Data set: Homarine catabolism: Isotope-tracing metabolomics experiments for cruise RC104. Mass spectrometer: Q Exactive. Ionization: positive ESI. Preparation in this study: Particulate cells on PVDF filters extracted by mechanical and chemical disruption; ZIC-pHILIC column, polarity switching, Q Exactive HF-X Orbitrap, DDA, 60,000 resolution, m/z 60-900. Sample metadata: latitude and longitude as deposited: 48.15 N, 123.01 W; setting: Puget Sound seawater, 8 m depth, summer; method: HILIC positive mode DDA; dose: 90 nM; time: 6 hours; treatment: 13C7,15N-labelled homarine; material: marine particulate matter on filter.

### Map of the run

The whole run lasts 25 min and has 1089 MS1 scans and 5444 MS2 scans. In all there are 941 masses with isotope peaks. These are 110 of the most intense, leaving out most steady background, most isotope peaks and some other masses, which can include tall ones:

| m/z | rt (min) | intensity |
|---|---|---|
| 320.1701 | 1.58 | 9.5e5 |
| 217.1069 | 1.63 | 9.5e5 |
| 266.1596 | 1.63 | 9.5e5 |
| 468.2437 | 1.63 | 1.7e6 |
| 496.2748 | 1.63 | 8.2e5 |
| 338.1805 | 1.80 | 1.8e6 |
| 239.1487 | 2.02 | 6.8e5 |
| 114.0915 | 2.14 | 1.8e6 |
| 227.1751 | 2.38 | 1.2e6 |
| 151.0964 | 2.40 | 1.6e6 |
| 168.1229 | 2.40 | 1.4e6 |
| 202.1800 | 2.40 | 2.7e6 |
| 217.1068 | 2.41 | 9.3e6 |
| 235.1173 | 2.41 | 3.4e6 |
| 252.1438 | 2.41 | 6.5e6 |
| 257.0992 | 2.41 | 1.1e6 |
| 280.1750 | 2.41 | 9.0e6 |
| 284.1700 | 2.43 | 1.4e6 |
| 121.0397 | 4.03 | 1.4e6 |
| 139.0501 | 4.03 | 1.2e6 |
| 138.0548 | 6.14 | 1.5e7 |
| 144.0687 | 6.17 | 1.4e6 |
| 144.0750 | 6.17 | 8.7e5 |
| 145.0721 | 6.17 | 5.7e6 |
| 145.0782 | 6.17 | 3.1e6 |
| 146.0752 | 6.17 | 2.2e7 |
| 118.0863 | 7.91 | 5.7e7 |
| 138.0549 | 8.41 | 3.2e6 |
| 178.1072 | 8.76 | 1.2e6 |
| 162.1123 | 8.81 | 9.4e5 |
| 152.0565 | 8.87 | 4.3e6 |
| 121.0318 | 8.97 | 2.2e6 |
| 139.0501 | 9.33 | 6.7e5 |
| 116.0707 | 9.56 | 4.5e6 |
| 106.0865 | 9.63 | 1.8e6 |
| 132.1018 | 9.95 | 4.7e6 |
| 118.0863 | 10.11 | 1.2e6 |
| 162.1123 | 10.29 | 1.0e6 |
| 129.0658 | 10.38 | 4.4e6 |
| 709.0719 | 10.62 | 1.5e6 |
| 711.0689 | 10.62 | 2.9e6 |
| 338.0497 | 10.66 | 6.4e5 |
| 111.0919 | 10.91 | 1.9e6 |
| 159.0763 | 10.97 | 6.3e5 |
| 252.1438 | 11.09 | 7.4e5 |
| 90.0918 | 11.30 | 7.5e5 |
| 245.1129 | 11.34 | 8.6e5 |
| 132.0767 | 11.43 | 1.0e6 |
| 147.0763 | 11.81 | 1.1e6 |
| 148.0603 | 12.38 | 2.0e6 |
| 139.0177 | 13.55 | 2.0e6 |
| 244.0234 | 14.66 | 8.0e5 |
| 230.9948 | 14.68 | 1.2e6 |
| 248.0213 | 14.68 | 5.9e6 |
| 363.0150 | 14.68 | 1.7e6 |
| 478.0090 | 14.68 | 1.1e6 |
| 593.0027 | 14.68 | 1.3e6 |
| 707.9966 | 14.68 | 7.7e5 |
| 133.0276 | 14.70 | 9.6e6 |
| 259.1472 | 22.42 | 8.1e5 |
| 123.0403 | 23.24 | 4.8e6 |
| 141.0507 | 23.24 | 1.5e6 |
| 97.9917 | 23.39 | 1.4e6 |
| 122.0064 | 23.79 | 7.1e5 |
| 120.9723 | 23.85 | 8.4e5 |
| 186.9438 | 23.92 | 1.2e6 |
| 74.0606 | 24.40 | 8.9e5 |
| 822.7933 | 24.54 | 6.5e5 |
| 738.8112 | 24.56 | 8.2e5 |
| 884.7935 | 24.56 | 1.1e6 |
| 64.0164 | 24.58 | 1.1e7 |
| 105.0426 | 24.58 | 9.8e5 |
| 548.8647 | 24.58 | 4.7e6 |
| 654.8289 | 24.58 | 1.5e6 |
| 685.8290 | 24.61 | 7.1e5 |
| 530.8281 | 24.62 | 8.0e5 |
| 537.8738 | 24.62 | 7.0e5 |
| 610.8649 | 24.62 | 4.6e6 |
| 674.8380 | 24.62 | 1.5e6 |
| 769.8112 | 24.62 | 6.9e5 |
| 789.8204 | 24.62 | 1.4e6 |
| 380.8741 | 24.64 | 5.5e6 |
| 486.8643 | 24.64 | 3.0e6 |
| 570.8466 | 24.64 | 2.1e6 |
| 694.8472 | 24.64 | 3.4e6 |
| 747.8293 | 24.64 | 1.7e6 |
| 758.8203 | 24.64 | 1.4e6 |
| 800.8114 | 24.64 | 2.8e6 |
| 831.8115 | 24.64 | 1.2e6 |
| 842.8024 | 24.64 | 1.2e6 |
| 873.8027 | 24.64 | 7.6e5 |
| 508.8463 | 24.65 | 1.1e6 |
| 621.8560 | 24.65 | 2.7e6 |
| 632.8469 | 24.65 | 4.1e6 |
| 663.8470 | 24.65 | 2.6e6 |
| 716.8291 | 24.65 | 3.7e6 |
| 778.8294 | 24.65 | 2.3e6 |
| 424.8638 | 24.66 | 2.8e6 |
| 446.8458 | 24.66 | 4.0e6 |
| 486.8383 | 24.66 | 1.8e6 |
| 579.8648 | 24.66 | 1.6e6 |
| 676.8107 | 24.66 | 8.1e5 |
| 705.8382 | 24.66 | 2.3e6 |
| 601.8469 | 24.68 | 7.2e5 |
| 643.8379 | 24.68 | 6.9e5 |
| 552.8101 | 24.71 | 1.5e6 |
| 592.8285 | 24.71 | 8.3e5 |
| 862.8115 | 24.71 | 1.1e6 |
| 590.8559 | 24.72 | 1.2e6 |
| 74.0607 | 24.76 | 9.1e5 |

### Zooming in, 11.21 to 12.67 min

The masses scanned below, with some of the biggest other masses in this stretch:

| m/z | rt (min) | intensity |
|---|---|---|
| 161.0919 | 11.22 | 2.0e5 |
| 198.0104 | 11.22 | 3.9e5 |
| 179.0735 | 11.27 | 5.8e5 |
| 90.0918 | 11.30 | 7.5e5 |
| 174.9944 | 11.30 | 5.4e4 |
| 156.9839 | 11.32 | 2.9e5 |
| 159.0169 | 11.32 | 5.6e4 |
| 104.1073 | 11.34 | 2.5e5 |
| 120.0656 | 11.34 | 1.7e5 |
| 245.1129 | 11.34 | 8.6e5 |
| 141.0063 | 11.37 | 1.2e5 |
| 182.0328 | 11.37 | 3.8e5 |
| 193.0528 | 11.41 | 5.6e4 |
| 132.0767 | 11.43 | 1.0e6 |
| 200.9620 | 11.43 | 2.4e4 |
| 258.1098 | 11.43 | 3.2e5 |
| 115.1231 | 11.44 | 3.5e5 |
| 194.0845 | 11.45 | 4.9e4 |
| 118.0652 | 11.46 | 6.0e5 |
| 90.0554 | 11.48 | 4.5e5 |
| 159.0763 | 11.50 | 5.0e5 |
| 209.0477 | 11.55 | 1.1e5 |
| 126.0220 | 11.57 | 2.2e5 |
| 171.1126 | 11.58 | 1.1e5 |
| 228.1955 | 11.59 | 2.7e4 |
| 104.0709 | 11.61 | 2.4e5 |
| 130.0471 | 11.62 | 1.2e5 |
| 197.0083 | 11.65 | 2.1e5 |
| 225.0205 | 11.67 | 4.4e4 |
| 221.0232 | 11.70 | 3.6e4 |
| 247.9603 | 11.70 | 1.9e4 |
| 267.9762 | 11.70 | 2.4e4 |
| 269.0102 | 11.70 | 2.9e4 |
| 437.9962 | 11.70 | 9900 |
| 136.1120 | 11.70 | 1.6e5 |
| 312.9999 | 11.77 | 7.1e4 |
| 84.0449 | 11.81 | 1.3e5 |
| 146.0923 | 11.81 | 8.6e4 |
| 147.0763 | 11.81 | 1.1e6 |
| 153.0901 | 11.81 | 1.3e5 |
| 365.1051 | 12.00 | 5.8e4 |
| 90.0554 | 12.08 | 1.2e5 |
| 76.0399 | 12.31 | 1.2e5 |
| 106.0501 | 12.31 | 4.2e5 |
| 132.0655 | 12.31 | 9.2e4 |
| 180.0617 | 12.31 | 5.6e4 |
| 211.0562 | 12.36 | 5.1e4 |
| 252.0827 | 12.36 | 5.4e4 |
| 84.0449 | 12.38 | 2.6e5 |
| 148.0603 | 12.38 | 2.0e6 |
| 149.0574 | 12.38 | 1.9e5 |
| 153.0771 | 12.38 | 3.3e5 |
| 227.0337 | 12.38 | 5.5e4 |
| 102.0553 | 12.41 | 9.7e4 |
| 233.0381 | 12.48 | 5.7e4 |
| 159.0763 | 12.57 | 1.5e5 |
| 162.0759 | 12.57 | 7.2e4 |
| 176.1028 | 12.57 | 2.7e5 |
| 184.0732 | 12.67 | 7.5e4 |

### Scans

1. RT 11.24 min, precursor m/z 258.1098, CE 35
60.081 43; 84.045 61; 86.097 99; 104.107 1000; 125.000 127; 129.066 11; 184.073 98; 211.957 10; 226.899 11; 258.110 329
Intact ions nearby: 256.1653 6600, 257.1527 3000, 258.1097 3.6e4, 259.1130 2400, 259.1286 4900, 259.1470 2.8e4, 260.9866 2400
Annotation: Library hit: Glycero-3-phosphocholine; C8H21NO6P; [M]+; C[N+](C)(C)CCOP(=O)(O)OCC(O)CO. Belongs to Lipids and lipid-like molecules > Glycerophospholipids.
Fragment ions: 60.081 = C3H10N+; 86.097 = C5H12N+; 104.107 = C5H14NO+; 125.000 = C2H6O4P+; 184.073 = C5H15NO4P+; 258.110 = precursor

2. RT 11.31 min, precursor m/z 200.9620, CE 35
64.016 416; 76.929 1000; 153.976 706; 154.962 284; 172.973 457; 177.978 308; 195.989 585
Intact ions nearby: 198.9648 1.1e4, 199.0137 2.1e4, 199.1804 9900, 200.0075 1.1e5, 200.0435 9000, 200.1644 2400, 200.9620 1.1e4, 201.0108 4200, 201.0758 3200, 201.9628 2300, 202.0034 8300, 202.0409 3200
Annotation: Likely inorganic or metal-containing ion. (p = 0.80)

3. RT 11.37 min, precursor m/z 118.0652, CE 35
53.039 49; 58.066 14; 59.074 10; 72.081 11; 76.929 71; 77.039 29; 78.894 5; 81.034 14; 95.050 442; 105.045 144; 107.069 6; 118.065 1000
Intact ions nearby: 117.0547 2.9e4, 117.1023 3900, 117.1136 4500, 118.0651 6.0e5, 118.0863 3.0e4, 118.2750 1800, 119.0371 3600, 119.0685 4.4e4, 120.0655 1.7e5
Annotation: Tentative composition C8H8N+.

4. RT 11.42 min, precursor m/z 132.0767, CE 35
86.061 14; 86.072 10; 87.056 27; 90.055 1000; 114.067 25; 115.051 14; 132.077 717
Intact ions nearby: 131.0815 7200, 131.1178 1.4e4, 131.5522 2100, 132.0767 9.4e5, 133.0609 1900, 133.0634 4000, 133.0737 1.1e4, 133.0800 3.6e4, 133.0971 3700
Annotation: Likely Creatine, CN(CC(=O)O)C(=N)N (C4H9N3O2, [M+H]+). (p = 0.85). Class: Carboxylic acids and derivatives.
Ranked candidates for C4H9N3O2 [M+H]+: Creatine, CN(CC(=O)O)C(=N)N (85%); none of these (15%)
Fragment ions: 90.055 = C3H8NO2+; 132.077 = precursor

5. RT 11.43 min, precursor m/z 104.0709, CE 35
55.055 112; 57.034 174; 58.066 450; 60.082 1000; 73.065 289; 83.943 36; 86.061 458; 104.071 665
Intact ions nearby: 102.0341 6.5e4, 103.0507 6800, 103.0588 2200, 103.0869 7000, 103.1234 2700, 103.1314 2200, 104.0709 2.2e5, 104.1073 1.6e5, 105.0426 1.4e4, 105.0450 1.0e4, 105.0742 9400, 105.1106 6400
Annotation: Likely 3-aminoisobutanoic acid, CC(CN)C(=O)O (C4H9NO2, [M+H]+). (p = 0.71). Class: Carboxylic acids and derivatives.
Ranked candidates for C4H9NO2 [M+H]+: 3-aminoisobutanoic acid, CC(CN)C(=O)O (71%); none of these (29%)
Fragment ions: 57.034 = C3H5O+; 58.066 = C3H8N+; 60.082 = C3H10N+; 86.061 = C4H8NO+; 104.071 = precursor

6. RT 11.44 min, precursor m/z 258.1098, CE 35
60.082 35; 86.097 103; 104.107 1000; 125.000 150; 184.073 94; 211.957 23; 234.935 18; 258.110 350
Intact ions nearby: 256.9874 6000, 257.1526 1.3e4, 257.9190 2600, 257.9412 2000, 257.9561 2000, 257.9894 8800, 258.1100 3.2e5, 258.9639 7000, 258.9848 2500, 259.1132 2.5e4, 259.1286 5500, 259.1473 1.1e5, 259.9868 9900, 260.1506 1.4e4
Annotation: [M]+, C8H21NO6P, C[N+](C)(C)CCOP(=O)(O)OCC(O)CO, Glycero-3-phosphocholine [level 2]. (Lipids and lipid-like molecules / Glycerophospholipids).
Fragment ions: 60.082 = C3H10N+; 86.097 = C5H12N+; 104.107 = C5H14NO+; 125.000 = C2H6O4P+; 184.073 = C5H15NO4P+; 258.110 = precursor

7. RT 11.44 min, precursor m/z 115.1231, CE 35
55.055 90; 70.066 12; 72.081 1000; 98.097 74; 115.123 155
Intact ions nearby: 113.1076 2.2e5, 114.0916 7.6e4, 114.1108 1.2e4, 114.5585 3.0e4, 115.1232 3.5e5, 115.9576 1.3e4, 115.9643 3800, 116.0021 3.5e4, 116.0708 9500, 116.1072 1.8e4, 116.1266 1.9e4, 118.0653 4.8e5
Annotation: C6H15N2+; most likely C6H14N2 as [M+H]+. No structure assigned. (p = 0.74).
Ranked candidates for C6H14N2 [M+H]+: 2,4,5-trimethylimidazolidine, CC1NC(C)C(C)N1 (5%); 2-methyl-1,3-diazepane, CC1NCCCCN1 (4%); N'-ethenylbutane-1,4-diamine, C=CNCCCCN (4%); 2-(aziridin-1-yl)-2-methylpropan-1-amine, CC(C)(CN)N1CC1 (3%); none of these (84%)
Fragment ions: 55.055 = C4H7+; 72.081 = C4H10N+; 98.097 = C6H12N+; 115.123 = precursor

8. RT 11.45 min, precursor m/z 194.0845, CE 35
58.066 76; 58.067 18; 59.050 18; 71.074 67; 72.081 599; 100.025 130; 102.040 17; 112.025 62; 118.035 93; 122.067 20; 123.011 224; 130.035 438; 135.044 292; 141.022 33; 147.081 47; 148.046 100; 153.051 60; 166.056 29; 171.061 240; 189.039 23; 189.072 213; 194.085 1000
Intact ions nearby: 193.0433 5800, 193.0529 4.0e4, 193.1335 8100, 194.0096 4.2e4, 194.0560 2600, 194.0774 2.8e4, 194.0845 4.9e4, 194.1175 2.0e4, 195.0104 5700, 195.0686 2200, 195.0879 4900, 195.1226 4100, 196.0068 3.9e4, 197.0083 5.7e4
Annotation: Tentative composition C7H16NO3S+. A better scan would help confirm this. The spectrum may be mixed.

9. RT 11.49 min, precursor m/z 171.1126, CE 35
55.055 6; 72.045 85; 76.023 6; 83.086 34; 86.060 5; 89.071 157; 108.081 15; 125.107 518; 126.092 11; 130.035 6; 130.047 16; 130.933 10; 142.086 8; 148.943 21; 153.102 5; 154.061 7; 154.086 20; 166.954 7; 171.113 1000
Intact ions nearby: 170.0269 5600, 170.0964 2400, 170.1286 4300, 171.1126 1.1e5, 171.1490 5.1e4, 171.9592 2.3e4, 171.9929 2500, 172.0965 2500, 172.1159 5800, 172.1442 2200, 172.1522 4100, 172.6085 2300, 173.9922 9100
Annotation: C8H15N2O2+; most likely C8H14N2O2 as [M+H]+. No structure assigned. (p = 0.85). Class: Carboxylic acids and derivatives.
Fragment ions: 72.045 = C3H6NO+; 83.086 = C6H11+; 89.071 = C3H9N2O+; 125.107 = C7H13N2+; 171.113 = precursor

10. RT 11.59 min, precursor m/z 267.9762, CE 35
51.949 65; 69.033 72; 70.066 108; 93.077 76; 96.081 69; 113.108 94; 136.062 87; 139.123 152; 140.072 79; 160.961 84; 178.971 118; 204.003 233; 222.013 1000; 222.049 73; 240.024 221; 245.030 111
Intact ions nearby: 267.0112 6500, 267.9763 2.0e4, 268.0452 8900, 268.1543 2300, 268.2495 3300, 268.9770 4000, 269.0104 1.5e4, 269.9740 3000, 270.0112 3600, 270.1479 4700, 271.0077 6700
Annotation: No annotation.

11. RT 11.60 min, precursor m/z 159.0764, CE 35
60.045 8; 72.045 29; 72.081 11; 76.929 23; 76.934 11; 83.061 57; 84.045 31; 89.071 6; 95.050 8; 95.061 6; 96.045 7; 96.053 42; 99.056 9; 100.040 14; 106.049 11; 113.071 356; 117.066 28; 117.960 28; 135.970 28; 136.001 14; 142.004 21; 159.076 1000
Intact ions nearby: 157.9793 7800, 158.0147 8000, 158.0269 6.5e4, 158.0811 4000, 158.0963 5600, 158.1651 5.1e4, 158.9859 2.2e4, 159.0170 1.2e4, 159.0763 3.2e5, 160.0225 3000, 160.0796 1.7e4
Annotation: 5-hydroxyectoine, C6H10N2O3, [M+H]+, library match (level 2). SMILES CC1=NC(C(=O)O)C(O)CN1. Class: Organic acids and derivatives > Carboxylic acids and derivatives.
Fragment ions: 60.045 = C2H6NO+; 72.045 = C3H6NO+; 83.061 = C4H7N2+; 84.045 = C4H6NO+; 89.071 = C3H9N2O+; 95.061 = C5H7N2+; 96.045 = C5H6NO+; 99.056 = C4H7N2O+; 100.040 = C4H6NO2+; 113.071 = C5H9N2O+; 117.066 = C4H9N2O2+; 159.076 = precursor

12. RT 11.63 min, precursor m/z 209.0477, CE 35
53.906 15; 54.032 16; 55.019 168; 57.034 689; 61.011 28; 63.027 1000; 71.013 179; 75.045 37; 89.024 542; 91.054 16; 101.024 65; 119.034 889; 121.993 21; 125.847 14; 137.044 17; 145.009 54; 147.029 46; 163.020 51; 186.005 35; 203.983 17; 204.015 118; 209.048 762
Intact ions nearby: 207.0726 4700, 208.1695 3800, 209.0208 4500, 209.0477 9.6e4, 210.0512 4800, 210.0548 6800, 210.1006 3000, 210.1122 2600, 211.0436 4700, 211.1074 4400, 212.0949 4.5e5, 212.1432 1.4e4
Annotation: Tentative composition C7H13O5S+. (p = 0.85).
Ranked candidates for C7H13O5S [M]+: C[S+](C)CC(C(=O)O)C(O)C(=O)O (in silico) (9%); C[S+](C)CC(O)C(O)C(=O)C(=O)O (in silico) (7%); none of these (84%)
Fragment ions: 55.019 = C3H3O+; 57.034 = C3H5O+; 63.027 = C2H7S+; 71.013 = C3H3O2+; 89.024 = C3H5O3+; 101.024 = C4H5O3+; 119.034 = C4H7O4+; 147.029 = C5H7O5+; 209.048 = precursor

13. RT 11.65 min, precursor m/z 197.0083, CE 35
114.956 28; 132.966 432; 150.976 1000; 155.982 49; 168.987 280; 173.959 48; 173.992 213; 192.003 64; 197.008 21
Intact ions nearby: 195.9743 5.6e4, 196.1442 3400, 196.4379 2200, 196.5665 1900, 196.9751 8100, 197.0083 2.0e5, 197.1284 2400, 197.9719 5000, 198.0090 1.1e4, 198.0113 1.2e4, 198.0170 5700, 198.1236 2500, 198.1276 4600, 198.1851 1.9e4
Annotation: Likely inorganic or metal-containing ion. (p = 0.80)

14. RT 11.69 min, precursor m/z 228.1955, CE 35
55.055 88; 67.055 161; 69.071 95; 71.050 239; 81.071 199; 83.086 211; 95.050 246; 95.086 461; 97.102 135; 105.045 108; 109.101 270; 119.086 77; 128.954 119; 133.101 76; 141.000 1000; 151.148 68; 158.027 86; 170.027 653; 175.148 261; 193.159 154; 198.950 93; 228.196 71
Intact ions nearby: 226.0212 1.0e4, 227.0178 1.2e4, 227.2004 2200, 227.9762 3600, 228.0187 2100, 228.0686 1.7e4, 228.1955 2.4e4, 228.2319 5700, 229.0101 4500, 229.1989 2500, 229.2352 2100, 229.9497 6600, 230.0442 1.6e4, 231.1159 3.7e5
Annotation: The ion is C13H26NO2+. (p = 1.00) The spectrum may be mixed.
Fragment ions: 55.055 = C4H7+; 67.055 = C5H7+; 69.071 = C5H9+; 71.050 = C4H7O+; 81.071 = C6H9+; 83.086 = C6H11+; 95.050 = C6H7O+; 95.086 = C7H11+; 97.102 = C7H13+; 109.101 = C8H13+; 119.086 = C9H11+; 133.101 = C10H13+; 151.148 = C11H19+; 175.148 = C13H19+; 193.159 = C13H21O+; 228.196 = precursor

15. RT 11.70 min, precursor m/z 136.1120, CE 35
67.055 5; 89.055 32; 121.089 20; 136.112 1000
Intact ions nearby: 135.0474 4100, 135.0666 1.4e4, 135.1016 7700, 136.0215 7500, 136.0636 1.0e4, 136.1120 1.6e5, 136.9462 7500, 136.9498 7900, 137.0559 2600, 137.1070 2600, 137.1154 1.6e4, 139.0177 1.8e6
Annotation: Tentative composition C9H14N+.

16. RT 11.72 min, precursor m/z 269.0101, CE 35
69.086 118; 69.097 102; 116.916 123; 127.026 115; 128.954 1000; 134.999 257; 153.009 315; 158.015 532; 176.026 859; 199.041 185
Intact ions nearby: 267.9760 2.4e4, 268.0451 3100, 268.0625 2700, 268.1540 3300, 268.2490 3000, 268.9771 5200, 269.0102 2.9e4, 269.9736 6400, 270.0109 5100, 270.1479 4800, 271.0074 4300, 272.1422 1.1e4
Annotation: Likely metal adduct ion. (p = 0.51)

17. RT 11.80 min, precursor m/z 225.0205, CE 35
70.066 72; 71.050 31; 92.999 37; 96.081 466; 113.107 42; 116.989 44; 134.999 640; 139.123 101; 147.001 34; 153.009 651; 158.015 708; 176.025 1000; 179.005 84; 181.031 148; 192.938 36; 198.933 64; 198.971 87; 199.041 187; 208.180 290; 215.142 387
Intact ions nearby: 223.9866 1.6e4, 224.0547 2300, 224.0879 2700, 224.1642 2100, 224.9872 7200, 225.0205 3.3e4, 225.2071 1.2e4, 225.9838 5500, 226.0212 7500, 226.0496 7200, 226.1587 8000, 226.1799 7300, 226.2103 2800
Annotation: Losses from the precursor: CO2 to 181.031.

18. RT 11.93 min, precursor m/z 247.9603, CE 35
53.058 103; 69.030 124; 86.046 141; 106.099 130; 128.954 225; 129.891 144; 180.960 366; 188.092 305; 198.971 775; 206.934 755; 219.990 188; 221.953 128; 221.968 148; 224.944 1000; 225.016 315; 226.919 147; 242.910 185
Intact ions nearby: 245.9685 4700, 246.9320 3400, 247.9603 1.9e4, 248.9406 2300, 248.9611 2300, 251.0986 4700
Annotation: Likely inorganic or metal-containing ion. (p = 0.65)

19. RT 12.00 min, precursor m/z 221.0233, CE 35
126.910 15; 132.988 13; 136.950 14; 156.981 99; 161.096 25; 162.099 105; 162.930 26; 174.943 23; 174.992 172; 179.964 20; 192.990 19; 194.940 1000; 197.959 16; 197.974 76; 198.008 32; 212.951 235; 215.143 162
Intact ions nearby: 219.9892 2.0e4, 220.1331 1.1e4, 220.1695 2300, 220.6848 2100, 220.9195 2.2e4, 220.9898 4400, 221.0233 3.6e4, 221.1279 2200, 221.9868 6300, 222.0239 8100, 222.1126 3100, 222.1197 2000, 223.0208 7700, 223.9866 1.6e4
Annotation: Likely inorganic or metal-containing ion. (p = 0.80)

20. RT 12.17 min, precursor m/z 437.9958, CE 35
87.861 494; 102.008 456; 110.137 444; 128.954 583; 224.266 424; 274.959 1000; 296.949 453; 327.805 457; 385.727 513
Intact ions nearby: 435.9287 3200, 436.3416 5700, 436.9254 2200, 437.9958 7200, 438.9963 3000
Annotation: Likely inorganic or metal-containing ion. (p = 0.65)

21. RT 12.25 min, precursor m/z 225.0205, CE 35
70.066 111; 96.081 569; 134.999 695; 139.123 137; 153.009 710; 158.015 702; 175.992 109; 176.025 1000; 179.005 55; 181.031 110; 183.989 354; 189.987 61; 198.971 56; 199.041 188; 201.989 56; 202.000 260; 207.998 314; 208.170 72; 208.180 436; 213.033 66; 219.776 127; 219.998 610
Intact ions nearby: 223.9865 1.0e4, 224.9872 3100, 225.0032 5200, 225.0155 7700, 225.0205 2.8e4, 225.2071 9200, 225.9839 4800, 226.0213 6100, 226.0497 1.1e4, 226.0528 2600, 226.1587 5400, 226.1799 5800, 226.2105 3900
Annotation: Unassigned. The spectrum may be mixed.

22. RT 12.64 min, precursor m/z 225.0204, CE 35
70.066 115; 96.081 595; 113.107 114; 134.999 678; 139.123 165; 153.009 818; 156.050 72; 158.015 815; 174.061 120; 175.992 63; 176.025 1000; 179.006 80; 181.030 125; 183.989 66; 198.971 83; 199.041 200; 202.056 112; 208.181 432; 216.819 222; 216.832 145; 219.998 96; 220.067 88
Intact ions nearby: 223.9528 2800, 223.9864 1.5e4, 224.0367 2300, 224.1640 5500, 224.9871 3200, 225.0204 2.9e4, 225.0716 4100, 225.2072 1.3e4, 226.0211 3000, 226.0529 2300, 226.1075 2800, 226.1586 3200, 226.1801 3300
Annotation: Losses from the precursor: CO2 to 181.030.

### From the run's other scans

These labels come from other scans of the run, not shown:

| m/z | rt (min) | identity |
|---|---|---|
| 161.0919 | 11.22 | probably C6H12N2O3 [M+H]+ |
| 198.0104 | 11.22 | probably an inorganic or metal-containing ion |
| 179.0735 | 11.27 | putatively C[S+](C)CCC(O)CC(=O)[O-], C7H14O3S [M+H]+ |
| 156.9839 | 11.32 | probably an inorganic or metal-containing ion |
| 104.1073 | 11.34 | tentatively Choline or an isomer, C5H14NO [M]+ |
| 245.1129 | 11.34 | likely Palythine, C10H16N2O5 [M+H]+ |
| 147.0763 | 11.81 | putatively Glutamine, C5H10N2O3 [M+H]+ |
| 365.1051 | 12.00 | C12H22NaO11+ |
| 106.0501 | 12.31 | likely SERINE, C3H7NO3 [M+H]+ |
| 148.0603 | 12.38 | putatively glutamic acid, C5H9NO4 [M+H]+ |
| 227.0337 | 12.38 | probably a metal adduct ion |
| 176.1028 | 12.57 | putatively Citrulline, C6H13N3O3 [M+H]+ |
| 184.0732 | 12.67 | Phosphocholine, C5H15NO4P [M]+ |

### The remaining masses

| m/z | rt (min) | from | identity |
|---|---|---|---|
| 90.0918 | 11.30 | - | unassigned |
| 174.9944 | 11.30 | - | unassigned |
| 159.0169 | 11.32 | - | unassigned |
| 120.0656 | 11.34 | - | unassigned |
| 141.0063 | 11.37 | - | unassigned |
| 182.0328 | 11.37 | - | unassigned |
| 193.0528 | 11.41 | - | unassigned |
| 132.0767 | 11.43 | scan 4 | likely Creatine, C4H9N3O2 [M+H]+ |
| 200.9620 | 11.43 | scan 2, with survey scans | probably an isotope peak of 198.9649 |
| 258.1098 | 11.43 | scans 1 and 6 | putatively Glycero-3-phosphocholine, C8H21NO6P [M]+ |
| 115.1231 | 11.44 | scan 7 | probably C6H14N2 [M+H]+ |
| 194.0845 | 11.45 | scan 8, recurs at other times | tentatively C7H16NO3S+ (the spectrum may be mixed) (perhaps background, or a peak's tail) |
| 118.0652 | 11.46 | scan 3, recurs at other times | tentatively C8H8N+ (perhaps background, or a peak's tail) |
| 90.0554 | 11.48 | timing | probably an in-source fragment of the molecule that gives 132.0767 (likely Creatine) |
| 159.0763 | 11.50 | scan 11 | putatively 5-hydroxyectoine, C6H10N2O3 [M+H]+ |
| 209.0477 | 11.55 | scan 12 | tentatively C7H13O5S+ |
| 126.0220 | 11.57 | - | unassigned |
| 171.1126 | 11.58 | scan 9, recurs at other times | probably C8H14N2O2 [M+H]+ (perhaps background, or a peak's tail) |
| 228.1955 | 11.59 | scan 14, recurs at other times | C13H26NO2+ (the spectrum may be mixed) (perhaps background, or a peak's tail) |
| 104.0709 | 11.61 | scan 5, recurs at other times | likely 3-aminoisobutanoic acid, C4H9NO2 [M+H]+ (perhaps background, or a peak's tail) |
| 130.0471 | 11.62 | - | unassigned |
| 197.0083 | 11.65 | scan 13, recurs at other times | probably an inorganic or metal-containing ion (perhaps background, or a peak's tail) |
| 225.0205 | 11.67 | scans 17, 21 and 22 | unassigned |
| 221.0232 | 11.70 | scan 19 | probably an inorganic or metal-containing ion |
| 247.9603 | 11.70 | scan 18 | probably an inorganic or metal-containing ion |
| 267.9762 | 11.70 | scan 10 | unassigned |
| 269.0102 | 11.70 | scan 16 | probably a metal adduct ion |
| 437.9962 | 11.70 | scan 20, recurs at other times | probably an inorganic or metal-containing ion (perhaps background, or a peak's tail) |
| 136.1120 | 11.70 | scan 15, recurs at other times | tentatively C9H14N+ (perhaps background, or a peak's tail) |
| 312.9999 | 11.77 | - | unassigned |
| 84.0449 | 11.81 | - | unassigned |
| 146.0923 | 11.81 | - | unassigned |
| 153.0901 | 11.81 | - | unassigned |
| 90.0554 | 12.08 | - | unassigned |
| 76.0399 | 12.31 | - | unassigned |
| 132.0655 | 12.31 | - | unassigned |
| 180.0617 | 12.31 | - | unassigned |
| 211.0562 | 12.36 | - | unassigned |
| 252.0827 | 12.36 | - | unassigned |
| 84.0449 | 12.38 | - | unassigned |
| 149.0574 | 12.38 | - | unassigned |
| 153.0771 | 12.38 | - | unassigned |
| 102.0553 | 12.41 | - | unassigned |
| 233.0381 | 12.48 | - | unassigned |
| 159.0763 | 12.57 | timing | probably [M+H-NH3]+ of the molecule that gives 176.1028 (putatively Citrulline) |
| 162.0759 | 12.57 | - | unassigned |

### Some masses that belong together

- At 11.43 min, 2 masses probably come from one molecule, likely Creatine (C4H9N3O2): 132.0767 [M+H]+ and 90.0554 fragment.
- At 12.57 min, 2 masses probably come from one molecule, putatively Citrulline (C6H13N3O3): 176.1028 [M+H]+ and 159.0763 [M+H-NH3]+.